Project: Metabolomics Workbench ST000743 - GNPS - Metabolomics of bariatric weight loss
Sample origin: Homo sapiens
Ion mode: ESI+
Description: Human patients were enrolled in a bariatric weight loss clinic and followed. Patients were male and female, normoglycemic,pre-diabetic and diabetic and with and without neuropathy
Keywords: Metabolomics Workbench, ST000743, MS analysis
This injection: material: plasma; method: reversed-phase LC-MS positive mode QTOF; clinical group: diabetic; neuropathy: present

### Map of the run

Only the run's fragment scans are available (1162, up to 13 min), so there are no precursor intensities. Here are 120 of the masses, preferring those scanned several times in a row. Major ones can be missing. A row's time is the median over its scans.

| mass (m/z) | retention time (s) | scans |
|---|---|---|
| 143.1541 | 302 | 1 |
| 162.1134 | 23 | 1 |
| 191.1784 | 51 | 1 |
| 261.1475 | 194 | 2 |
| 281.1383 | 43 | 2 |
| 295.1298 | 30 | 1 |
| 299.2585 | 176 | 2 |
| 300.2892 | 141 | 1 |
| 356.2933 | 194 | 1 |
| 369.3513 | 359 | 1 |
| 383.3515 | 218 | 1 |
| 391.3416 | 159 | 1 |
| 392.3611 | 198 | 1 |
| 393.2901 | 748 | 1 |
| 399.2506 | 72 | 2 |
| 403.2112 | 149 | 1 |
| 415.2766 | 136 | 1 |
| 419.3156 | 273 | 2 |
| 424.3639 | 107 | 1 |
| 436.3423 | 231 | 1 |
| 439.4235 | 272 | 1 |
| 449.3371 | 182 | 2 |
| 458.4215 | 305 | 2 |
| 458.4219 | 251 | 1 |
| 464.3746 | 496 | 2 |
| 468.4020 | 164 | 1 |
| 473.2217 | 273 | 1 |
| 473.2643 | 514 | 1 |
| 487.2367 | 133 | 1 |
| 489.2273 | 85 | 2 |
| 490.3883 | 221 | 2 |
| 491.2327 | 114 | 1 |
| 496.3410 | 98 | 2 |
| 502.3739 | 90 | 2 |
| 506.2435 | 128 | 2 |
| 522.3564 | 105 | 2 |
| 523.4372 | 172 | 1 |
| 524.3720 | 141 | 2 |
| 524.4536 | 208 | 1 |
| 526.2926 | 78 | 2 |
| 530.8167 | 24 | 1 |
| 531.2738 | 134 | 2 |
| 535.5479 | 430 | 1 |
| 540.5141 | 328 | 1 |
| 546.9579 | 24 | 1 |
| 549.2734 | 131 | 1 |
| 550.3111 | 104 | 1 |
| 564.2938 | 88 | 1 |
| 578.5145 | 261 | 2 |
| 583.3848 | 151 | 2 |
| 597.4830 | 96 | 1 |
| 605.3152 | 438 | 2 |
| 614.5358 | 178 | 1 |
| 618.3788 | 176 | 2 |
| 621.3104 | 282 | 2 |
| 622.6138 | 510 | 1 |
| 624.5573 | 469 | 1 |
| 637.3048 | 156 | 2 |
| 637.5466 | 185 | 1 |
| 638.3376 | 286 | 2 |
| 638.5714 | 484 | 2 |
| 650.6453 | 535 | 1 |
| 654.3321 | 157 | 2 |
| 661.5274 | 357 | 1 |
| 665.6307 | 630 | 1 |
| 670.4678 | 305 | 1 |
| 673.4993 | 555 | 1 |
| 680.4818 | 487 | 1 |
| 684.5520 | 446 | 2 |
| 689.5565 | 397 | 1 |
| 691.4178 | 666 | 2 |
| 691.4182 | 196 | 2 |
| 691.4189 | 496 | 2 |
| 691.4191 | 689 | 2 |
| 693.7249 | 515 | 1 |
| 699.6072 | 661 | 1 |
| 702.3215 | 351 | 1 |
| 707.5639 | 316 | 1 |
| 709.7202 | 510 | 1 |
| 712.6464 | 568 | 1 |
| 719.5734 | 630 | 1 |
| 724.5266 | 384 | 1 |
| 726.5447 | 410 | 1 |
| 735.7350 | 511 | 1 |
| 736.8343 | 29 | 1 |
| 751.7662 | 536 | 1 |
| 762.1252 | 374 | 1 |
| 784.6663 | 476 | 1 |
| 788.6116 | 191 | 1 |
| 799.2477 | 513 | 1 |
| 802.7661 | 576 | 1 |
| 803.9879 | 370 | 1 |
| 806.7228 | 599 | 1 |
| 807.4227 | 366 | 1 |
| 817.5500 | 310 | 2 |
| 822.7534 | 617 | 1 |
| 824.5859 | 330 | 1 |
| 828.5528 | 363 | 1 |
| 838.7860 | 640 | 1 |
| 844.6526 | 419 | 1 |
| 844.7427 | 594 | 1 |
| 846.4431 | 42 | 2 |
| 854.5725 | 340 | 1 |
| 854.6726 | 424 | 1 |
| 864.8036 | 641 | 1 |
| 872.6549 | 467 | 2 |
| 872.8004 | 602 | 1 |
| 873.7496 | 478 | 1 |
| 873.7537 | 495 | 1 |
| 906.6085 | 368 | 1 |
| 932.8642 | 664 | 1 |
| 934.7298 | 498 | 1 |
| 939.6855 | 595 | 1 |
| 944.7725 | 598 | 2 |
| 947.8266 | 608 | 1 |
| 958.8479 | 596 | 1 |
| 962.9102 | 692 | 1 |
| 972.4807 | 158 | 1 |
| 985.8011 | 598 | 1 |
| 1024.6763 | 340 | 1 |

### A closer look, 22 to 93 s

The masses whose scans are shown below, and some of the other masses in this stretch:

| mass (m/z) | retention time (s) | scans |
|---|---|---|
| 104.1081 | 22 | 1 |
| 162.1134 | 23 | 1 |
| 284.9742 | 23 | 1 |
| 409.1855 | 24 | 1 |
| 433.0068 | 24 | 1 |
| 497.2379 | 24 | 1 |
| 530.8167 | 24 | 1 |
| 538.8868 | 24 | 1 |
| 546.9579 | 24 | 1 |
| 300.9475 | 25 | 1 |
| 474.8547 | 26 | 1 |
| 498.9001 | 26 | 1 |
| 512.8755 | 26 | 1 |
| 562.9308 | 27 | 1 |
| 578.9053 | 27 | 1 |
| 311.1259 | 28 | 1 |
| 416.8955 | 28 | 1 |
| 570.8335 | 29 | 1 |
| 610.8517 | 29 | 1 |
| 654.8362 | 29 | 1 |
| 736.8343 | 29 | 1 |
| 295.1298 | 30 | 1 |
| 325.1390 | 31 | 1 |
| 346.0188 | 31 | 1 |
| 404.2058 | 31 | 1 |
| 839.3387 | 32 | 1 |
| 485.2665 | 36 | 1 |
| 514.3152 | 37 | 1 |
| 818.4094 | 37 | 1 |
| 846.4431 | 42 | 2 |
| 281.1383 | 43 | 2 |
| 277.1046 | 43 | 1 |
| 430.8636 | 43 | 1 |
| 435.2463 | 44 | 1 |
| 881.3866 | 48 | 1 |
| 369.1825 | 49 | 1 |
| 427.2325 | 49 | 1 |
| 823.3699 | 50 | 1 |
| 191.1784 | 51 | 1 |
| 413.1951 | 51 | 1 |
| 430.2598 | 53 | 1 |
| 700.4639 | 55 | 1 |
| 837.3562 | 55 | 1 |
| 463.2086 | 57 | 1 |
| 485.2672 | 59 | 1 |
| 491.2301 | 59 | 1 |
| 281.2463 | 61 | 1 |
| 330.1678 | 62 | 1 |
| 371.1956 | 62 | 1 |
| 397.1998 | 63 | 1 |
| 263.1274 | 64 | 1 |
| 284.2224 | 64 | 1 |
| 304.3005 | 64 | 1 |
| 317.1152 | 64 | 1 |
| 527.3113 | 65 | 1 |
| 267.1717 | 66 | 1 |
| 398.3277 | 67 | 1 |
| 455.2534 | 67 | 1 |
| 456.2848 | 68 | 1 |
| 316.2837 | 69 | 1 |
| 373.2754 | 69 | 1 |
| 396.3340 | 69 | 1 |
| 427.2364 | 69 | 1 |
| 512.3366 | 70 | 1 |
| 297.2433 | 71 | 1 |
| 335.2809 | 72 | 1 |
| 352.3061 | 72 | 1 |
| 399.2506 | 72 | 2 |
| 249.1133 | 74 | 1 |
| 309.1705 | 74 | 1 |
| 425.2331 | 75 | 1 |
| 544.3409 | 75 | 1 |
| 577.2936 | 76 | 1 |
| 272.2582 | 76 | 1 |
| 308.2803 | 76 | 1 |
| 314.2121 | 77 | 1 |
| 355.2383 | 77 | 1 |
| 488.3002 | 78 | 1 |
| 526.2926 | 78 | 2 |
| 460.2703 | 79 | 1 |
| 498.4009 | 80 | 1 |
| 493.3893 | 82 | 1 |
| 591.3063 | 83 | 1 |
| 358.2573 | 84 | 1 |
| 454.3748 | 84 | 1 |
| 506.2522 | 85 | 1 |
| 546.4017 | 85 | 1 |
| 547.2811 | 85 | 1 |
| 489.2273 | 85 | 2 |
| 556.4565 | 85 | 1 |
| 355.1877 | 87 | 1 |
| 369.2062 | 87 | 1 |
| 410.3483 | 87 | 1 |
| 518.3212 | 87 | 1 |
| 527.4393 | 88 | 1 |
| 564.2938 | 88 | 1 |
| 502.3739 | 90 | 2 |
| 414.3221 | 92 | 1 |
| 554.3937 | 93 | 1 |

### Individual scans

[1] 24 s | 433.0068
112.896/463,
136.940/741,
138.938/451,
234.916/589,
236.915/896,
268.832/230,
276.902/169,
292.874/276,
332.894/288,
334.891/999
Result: Reads as inorganic or metal-containing ion.

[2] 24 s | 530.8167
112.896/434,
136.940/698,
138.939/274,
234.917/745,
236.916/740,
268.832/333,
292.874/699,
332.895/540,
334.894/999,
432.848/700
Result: Reads as inorganic or metal-containing ion.

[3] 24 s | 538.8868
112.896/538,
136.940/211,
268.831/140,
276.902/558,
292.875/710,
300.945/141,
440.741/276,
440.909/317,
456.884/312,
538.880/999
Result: Reads as inorganic or metal-containing ion.

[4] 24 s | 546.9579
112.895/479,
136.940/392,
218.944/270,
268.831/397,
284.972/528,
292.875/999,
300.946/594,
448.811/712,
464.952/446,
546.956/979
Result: Reads as inorganic or metal-containing ion.

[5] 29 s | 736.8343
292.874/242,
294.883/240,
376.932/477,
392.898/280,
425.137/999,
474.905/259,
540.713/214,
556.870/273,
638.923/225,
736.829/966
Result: Unassigned.

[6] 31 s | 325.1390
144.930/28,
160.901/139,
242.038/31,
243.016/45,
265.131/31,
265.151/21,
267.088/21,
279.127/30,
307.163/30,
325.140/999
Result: Unassigned.

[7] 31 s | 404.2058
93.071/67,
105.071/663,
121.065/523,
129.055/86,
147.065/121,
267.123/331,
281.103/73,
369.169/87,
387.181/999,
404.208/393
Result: C22H30NO6+; most likely C22H26O6 as [M+NH4]+. No structure assigned.
Structure candidates for C22H26O6 [M+NH4]+, most likely first: Cc1ccc(C2OC3COC(c4ccc(C)cc4)OC3C(C(O)CO)O2)cc1, p=0.47; Cc1cccc(C2OC3COC(c4cccc(C)c4)OC3C(C(O)CO)O2)c1, p=0.06; Cc1ccccc1C1OC2COC(c3ccccc3C)OC2C(C(O)CO)O1, p=0.05; Cc1ccc(C2OCC(C3OC(c4ccc(C)cc4)OC3C(O)CO)O2)cc1, p=0.04; something else, p=0.38
Peaks: m/z 93.071 C7H9+; m/z 105.071 C8H9+; m/z 121.065 C8H9O+; m/z 129.055 C6H9O3+; m/z 147.065 C6H11O4+; m/z 267.123 C14H19O5+; m/z 281.103 C14H17O6+; m/z 369.169 C22H25O5+; m/z 387.181 C22H27O6+; m/z 404.208 precursor

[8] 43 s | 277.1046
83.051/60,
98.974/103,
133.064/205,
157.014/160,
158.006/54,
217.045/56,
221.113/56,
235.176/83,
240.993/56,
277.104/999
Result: Best ion formula, uncertain: C13H18NaO5+.

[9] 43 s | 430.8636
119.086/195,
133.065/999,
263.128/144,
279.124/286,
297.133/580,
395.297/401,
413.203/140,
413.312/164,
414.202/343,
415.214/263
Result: By mass alone: 119.086 C9H11+.

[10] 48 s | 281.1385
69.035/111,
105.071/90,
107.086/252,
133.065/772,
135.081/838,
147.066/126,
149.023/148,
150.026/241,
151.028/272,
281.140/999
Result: The ion is C15H21O5+.
Peaks: m/z 105.071 C8H9+; m/z 107.086 C8H11+; m/z 133.065 C9H9O+; m/z 135.081 C9H11O+; m/z 147.066 C6H11O4+; m/z 149.023 C8H5O3+; m/z 281.140 precursor

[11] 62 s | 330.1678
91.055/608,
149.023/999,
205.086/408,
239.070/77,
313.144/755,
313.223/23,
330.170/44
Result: [M+NH4]+ of C19H20O4: Benzyl butyl phthalate, CCCCOC(=O)c1ccccc1C(=O)OCc1ccccc1, or an isomer much like it.
Peaks: m/z 91.055 C7H7+; m/z 149.023 C8H5O3+; m/z 205.086 C12H13O3+; m/z 313.144 C19H21O4+; m/z 330.170 precursor

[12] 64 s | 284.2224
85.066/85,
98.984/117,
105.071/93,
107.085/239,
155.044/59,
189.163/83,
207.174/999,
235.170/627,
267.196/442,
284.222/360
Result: The ion is C16H30NO3+. Likely class: Prenol lipids.
Peaks: m/z 85.066 C5H9O+; m/z 107.085 C8H11+; m/z 189.163 C14H21+; m/z 207.174 C14H23O+; m/z 235.170 C15H23O2+; m/z 267.196 C16H27O3+; m/z 284.222 precursor

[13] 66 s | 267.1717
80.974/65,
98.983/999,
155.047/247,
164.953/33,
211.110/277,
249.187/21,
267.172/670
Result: Tributyl phosphate, CCCCOP(=O)(OCCCC)OCCCC; C12H27O4P, [M+H]+. No standard was run. Likely class: Organic phosphoric acids and derivatives.
Structure candidates for C12H27O4P [M+H]+, most likely first: Tributyl phosphate, CCCCOP(=O)(OCCCC)OCCCC, p=0.92; something else, p=0.08
Peaks: m/z 80.974 H2O3P+; m/z 98.983 H4O4P+; m/z 155.047 C4H12O4P+; m/z 211.110 C8H20O4P+ from *OP(=O)(OCCCC)OCCCC; m/z 267.172 precursor

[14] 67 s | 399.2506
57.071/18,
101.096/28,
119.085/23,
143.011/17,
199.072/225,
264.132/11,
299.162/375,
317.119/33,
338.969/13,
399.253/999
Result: Tri(butoxyethyl)phosphate, C18H39O7P, [M+H]+, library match (level 2). SMILES CCCCOCCOP(=O)(OCCOCCCC)OCCOCCCC Alternative with the same formula: CCCCOC(C)OP(=O)(OC(C)OCCCC)OC(C)OCCCC.
Peaks: m/z 101.096 C6H13O+; m/z 143.011 C2H8O5P+; m/z 199.072 C6H16O5P+; m/z 299.162 C12H28O6P+; m/z 399.253 precursor

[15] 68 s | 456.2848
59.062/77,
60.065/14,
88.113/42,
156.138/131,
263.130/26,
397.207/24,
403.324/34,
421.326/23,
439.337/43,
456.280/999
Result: By mass alone: 88.113 C5H14N+.

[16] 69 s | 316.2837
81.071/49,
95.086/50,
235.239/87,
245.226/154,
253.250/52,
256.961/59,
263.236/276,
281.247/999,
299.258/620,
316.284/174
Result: C18H38NO3+; most likely C18H34O3 as [M+NH4]+. No structure assigned.
Structure candidates for C18H34O3 [M+NH4]+, most likely first: 10-Oxooctadecanoic acid, CCCCCCCCC(=O)CCCCCCCCC(=O)O, p=0.19; FA 18:1+1O, CCCCCCCCC1OC1CCCCCCCC(=O)O, p=0.13; 9-Oxooctadecanoic acid, CCCCCCCCCC(=O)CCCCCCCC(=O)O, p=0.10; 8-oxo-octadecanoic acid, CCCCCCCCCCC(=O)CCCCCCC(=O)O, p=0.03; 12-Oxooctadecanoic acid, CCCCCCC(=O)CCCCCCCCCCC(=O)O, p=0.03; something else, p=0.52
Peaks: m/z 81.071 C6H9+; m/z 95.086 C7H11+; m/z 245.226 C18H29+; m/z 263.236 C18H31O+; m/z 281.247 C18H33O2+; m/z 299.258 C18H35O3+; m/z 316.284 precursor

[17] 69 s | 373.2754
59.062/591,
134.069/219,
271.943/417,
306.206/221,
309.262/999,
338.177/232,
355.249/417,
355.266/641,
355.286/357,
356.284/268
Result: Mass differences fit H2O to 355.266.

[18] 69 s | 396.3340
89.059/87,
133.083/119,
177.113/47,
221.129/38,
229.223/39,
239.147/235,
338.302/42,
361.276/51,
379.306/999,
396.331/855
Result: C20H46NO6+; most likely C20H42O6 as [M+NH4]+. No structure assigned. Likely class: Organooxygen compounds.
Structure candidates for C20H42O6 [M+NH4]+, most likely first: 2-[2-[2-[2-(2-decoxyethoxy)ethoxy]ethoxy]ethoxy]ethanol, CCCCCCCCCCOCCOCCOCCOCCOCCO, p=0.35; CC(C)CCCCCCCOCCOCCOCCOCCOCCO, p=0.11; CCCCCCC(C)CCOCCOCCOCCOCCOCCO, p=0.05; CCCCC(C)CCCCOCCOCCOCCOCCOCCO, p=0.05; CCCCCCCC(C)COCCOCCOCCOCCOCCO, p=0.05; something else, p=0.39
Peaks: m/z 89.059 C4H9O2+; m/z 177.113 C8H17O4+; m/z 379.306 C20H43O6+; m/z 396.331 precursor

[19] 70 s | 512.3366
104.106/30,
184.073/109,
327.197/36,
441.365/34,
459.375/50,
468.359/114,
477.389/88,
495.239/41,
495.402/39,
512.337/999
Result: Best ion formula, uncertain: C24H51NO8P+.

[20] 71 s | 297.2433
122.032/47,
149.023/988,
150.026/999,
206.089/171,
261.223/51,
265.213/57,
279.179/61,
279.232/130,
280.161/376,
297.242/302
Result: Best ion formula, uncertain: C18H33O3+. This spectrum alone may not be enough to confirm it. Some main peaks are unassigned, so the spectrum may be mixed.

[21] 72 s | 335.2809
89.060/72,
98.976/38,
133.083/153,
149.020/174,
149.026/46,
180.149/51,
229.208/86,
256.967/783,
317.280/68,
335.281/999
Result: Best ion formula, uncertain: C18H39O5+. This ion alone may not settle the call.

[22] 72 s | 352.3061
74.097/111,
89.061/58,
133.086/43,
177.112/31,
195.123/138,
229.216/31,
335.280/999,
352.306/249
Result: C18H42NO5+; most likely C18H38O5 as [M+NH4]+. No structure assigned. Likely class: Organooxygen compounds.
Structure candidates for C18H38O5 [M+NH4]+, most likely first: 2-[2-[2-(2-decoxyethoxy)ethoxy]ethoxy]ethanol, CCCCCCCCCCOCCOCCOCCOCCO, p=0.49; 2-[2-[2-[2-(8-methylnonoxy)ethoxy]ethoxy]ethoxy]ethanol, CC(C)CCCCCCCOCCOCCOCCOCCO, p=0.04; something else, p=0.47
Peaks: m/z 195.123 C8H19O5+; m/z 335.280 C18H39O5+; m/z 352.306 precursor

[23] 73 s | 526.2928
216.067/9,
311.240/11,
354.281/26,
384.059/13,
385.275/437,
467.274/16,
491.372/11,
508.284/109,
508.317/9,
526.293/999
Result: Fragments are those of a lysophosphatidylethanolamine. Mass fits LPE 22:6, C27H44NO7P, as [M+H]+.
Peaks: m/z 354.281 C24H36NO+; m/z 385.275 C25H37O3+; m/z 508.284 C27H43NO6P+; m/z 526.293 precursor

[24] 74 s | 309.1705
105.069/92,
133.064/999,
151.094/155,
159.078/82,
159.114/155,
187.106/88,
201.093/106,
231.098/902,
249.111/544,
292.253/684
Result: Best ion formula, uncertain: C17H25O5+. This spectrum alone may not be enough to confirm it.

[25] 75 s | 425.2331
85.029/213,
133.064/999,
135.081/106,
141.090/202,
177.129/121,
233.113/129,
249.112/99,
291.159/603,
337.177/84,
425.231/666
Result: By mass alone: 135.081 C9H11O+, 85.029 C4H5O2+.

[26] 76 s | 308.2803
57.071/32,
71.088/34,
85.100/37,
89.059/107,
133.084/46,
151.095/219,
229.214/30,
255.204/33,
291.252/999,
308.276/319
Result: Best ion formula, uncertain: C16H38NO4+. This spectrum alone may not be enough to confirm it.
Structure candidates for C16H34O4 [M+NH4]+, most likely first: 2-[2-(2-decoxyethoxy)ethoxy]ethanol, CCCCCCCCCCOCCOCCOCCO, p=0.21; 2-[2-(2-decan-2-yloxyethoxy)ethoxy]ethanol, CCCCCCCCC(C)OCCOCCOCCO, p=0.10; something else, p=0.69
Peaks: m/z 291.252 C16H35O4+; m/z 308.276 precursor

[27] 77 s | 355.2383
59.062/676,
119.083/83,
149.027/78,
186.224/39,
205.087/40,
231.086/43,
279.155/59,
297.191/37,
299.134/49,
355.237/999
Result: Best ion formula, uncertain: C22H31N2O2+.

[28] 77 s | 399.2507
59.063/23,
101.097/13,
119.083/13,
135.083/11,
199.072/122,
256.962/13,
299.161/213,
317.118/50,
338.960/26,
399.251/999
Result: Tri(butoxyethyl)phosphate, CCCCOCCOP(=O)(OCCOCCCC)OCCOCCCC; C18H39O7P, [M+H]+. No standard was run. Likely class: Organic phosphoric acids and derivatives.
Structure candidates for C18H39O7P [M+H]+, most likely first: Tri(butoxyethyl)phosphate, CCCCOCCOP(=O)(OCCOCCCC)OCCOCCCC, p=0.92; something else, p=0.08
Peaks: m/z 101.097 C6H13O+ from *CCOCCCC; m/z 199.072 C6H16O5P+; m/z 299.161 C12H28O6P+ from *OP(=O)(OCCOCCCC)OCCOCCCC; m/z 399.251 precursor

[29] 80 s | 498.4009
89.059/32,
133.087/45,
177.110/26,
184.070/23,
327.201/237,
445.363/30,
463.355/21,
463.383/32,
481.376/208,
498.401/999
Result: Best ion formula, uncertain: C25H56NO8+. This spectrum alone may not be enough to confirm it.
Structure candidates for C25H52O8 [M+NH4]+, most likely first: CCCCCCCCCCCOCCOCCOCCOCCOCCOCCOCCO, p=0.38; something else, p=0.62
Peaks: m/z 89.059 C4H9O2+; m/z 133.087 C6H13O3+; m/z 327.201 C14H31O8+; m/z 481.376 C25H53O8+; m/z 498.401 precursor

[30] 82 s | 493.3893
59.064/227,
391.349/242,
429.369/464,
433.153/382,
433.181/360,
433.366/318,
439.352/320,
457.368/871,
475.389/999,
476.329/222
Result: Mass differences fit 2 H2O to 457.368, C2H4O2 to 433.366.

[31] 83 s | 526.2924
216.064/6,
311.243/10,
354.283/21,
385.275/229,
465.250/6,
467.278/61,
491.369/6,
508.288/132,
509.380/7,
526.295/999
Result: lysophosphatidylethanolamine; LPE 22:6; C27H44NO7P; [M+H]+.
Peaks: m/z 385.275 C25H37O3+; m/z 467.278 C25H42NO5P+•; m/z 526.295 precursor

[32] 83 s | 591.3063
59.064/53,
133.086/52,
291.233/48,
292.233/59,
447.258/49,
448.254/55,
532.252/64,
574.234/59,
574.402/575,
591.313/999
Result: By mass alone: 133.086 C6H13O3+.

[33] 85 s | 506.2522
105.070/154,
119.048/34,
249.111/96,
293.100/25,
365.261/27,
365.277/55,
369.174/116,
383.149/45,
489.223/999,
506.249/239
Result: Mass differences fit NH3 to 489.223. By mass alone: 105.070 C8H9+. Candidate ion formulas, none certain: C22H40N3O8S+ 0.23; C26H40N3O3S2+ 0.11.

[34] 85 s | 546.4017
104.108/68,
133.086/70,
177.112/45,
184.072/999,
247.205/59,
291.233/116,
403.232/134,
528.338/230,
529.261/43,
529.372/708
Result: Mass differences fit NH3 to 529.372. By mass alone: 104.108 C5H14NO+.

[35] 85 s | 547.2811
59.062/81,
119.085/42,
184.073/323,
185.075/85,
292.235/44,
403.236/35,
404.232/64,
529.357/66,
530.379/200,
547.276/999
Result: By mass alone: 119.085 C9H11+.

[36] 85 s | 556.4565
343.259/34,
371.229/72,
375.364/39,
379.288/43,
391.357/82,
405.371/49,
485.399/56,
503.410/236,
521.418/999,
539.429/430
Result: Mass differences fit NH3 to 539.429, H2O + NH3 to 521.418. Candidate ion formulas, none certain: C32H62NO6+ 0.88. If right, neutral C32H58O6, [M+NH4]+. Assuming C32H62NO6+: fragments: 539.429 C32H59O6+, 521.418 C32H57O5+, 503.410 C32H55O4+, 485.399 C32H53O3+, 405.371 C27H49O2+, 391.357 C26H47O2+.

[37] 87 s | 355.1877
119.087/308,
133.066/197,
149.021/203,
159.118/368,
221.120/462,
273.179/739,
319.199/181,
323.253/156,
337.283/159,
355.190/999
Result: Best ion formula, uncertain: C20H28NaO4+.

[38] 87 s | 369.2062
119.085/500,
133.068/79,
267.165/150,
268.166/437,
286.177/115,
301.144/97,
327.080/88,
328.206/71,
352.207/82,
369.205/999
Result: Best ion formula, uncertain: C23H29O4+.
Peaks: m/z 119.085 C9H11+; m/z 268.166 C15H24O4+•; m/z 301.144 C18H21O4+; m/z 369.205 precursor

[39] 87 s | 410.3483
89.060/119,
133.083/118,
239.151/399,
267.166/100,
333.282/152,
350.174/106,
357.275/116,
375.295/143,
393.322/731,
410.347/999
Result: Mass differences fit NH3 to 393.322. By mass alone: 89.060 C4H9O2+. Possible markers: 89.060 (polyethylene glycol unit).

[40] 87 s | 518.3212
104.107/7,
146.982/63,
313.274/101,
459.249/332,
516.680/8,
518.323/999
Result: Tentatively the lipid LPC 16:0 (C24H50NO7P, [M+Na]+).
Peaks: m/z 146.982 C2H5NaO4P+; m/z 313.274 C19H37O3+; m/z 459.249 C21H41NaO7P+; m/z 518.323 precursor

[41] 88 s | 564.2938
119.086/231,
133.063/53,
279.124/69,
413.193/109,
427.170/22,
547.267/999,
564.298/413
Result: Best ion formula, uncertain: C33H42NO7+.
Peaks: m/z 119.086 C9H11+; m/z 279.124 C15H19O5+; m/z 413.193 C24H29O6+; m/z 547.267 C33H39O7+; m/z 564.298 precursor

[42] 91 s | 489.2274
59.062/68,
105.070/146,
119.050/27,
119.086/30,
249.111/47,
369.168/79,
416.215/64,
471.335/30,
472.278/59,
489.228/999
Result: By mass alone: 119.086 C9H11+, 105.070 C8H9+.

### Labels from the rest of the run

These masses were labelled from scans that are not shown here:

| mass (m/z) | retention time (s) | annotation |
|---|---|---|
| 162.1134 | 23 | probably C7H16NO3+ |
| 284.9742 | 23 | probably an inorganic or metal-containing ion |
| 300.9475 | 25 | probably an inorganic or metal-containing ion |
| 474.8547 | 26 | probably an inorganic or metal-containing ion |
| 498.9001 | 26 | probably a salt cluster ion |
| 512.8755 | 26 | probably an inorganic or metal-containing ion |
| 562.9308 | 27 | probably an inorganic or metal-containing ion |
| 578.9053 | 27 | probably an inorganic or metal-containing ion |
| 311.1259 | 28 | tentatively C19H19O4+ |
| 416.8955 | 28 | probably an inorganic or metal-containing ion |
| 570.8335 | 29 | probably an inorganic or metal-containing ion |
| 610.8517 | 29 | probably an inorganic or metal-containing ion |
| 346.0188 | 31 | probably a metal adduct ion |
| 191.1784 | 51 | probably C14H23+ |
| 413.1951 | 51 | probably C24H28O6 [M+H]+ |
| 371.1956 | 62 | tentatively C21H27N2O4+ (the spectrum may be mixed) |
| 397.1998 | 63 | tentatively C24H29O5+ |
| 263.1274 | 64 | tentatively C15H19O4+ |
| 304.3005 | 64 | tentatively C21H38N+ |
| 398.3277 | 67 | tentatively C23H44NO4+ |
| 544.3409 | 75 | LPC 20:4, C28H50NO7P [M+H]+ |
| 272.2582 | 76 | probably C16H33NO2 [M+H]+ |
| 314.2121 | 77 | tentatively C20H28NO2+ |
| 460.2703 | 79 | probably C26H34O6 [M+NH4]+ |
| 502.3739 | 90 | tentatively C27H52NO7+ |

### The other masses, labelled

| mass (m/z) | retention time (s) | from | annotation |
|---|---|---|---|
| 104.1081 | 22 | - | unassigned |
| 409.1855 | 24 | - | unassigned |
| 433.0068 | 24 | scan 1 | probably an inorganic or metal-containing ion |
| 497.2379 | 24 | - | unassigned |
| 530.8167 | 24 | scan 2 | probably an inorganic or metal-containing ion |
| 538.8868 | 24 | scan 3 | probably an inorganic or metal-containing ion |
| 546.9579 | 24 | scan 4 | probably an inorganic or metal-containing ion |
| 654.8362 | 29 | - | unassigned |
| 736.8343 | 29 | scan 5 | unassigned |
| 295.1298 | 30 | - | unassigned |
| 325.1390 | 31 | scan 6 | unassigned |
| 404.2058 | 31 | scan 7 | probably C22H26O6 [M+NH4]+ |
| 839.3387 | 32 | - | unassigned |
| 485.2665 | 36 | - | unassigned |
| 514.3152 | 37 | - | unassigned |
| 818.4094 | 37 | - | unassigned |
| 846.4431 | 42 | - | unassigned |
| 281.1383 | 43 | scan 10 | C15H21O5+ |
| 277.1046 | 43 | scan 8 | tentatively C13H18NaO5+ |
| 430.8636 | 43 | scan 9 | unassigned |
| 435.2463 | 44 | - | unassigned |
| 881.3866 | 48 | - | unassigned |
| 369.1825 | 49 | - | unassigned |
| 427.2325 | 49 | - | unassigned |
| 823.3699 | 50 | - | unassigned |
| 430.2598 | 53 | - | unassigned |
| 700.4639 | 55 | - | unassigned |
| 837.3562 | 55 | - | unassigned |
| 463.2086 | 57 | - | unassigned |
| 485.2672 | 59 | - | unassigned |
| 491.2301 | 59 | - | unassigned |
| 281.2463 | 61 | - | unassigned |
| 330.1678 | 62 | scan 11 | Benzyl butyl phthalate or an isomer, C19H20O4 [M+NH4]+, usually a lab contaminant |
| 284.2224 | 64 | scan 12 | C16H30NO3+ |
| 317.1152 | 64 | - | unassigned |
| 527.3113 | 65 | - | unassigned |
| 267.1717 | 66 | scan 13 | Tributyl phosphate, C12H27O4P [M+H]+, usually a lab contaminant |
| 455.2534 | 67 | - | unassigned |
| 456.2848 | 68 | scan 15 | unassigned |
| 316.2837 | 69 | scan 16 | probably C18H34O3 [M+NH4]+ |
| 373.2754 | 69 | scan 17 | unassigned |
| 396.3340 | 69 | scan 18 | probably C20H42O6 [M+NH4]+ |
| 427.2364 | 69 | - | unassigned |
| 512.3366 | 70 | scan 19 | tentatively C24H51NO8P+ |
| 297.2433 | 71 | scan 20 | tentatively C18H33O3+ (the spectrum may be mixed) |
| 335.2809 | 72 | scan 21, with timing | probably [M+H]+ of the molecule that gives 352.3061 (C18H38O5) |
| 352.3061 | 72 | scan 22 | probably C18H38O5 [M+NH4]+ |
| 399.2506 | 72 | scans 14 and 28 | putatively Tri(butoxyethyl)phosphate or an isomer, C18H39O7P [M+H]+, usually a lab contaminant |
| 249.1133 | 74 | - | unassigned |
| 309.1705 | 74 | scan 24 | tentatively C17H25O5+ |
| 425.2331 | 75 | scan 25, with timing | probably [M+H-H2O]+ of the molecule that gives 460.2703 (C26H34O6) |
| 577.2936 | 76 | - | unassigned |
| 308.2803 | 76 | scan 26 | tentatively C16H38NO4+ |
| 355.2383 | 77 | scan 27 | tentatively C22H31N2O2+ |
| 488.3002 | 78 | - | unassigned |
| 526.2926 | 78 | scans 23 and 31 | LPE 22:6, C27H44NO7P [M+H]+ |
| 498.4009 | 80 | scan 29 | tentatively C25H56NO8+ |
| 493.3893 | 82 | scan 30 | unassigned |
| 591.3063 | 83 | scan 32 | unassigned |
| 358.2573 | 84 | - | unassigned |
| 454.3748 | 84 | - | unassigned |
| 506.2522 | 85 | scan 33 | unassigned |
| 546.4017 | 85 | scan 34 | unassigned |
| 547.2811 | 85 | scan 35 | unassigned |
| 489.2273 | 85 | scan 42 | unassigned |
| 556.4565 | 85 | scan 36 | unassigned |
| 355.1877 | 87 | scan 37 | tentatively C20H28NaO4+ |
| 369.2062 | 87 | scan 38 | tentatively C23H29O4+ |
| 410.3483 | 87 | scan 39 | unassigned |
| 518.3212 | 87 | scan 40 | tentatively LPC 16:0, C24H50NO7P [M+Na]+ |
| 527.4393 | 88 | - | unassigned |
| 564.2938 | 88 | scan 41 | tentatively C33H42NO7+ |
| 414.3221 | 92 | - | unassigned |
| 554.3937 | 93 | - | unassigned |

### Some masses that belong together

- At 72 s, 2 masses probably come from one molecule, C18H38O5: 352.3061 [M+NH4]+ and 335.2809 [M+H]+.
- At 79 s, 2 masses probably come from one molecule, C26H34O6: 460.2703 [M+NH4]+ and 425.2331 [M+H-H2O]+.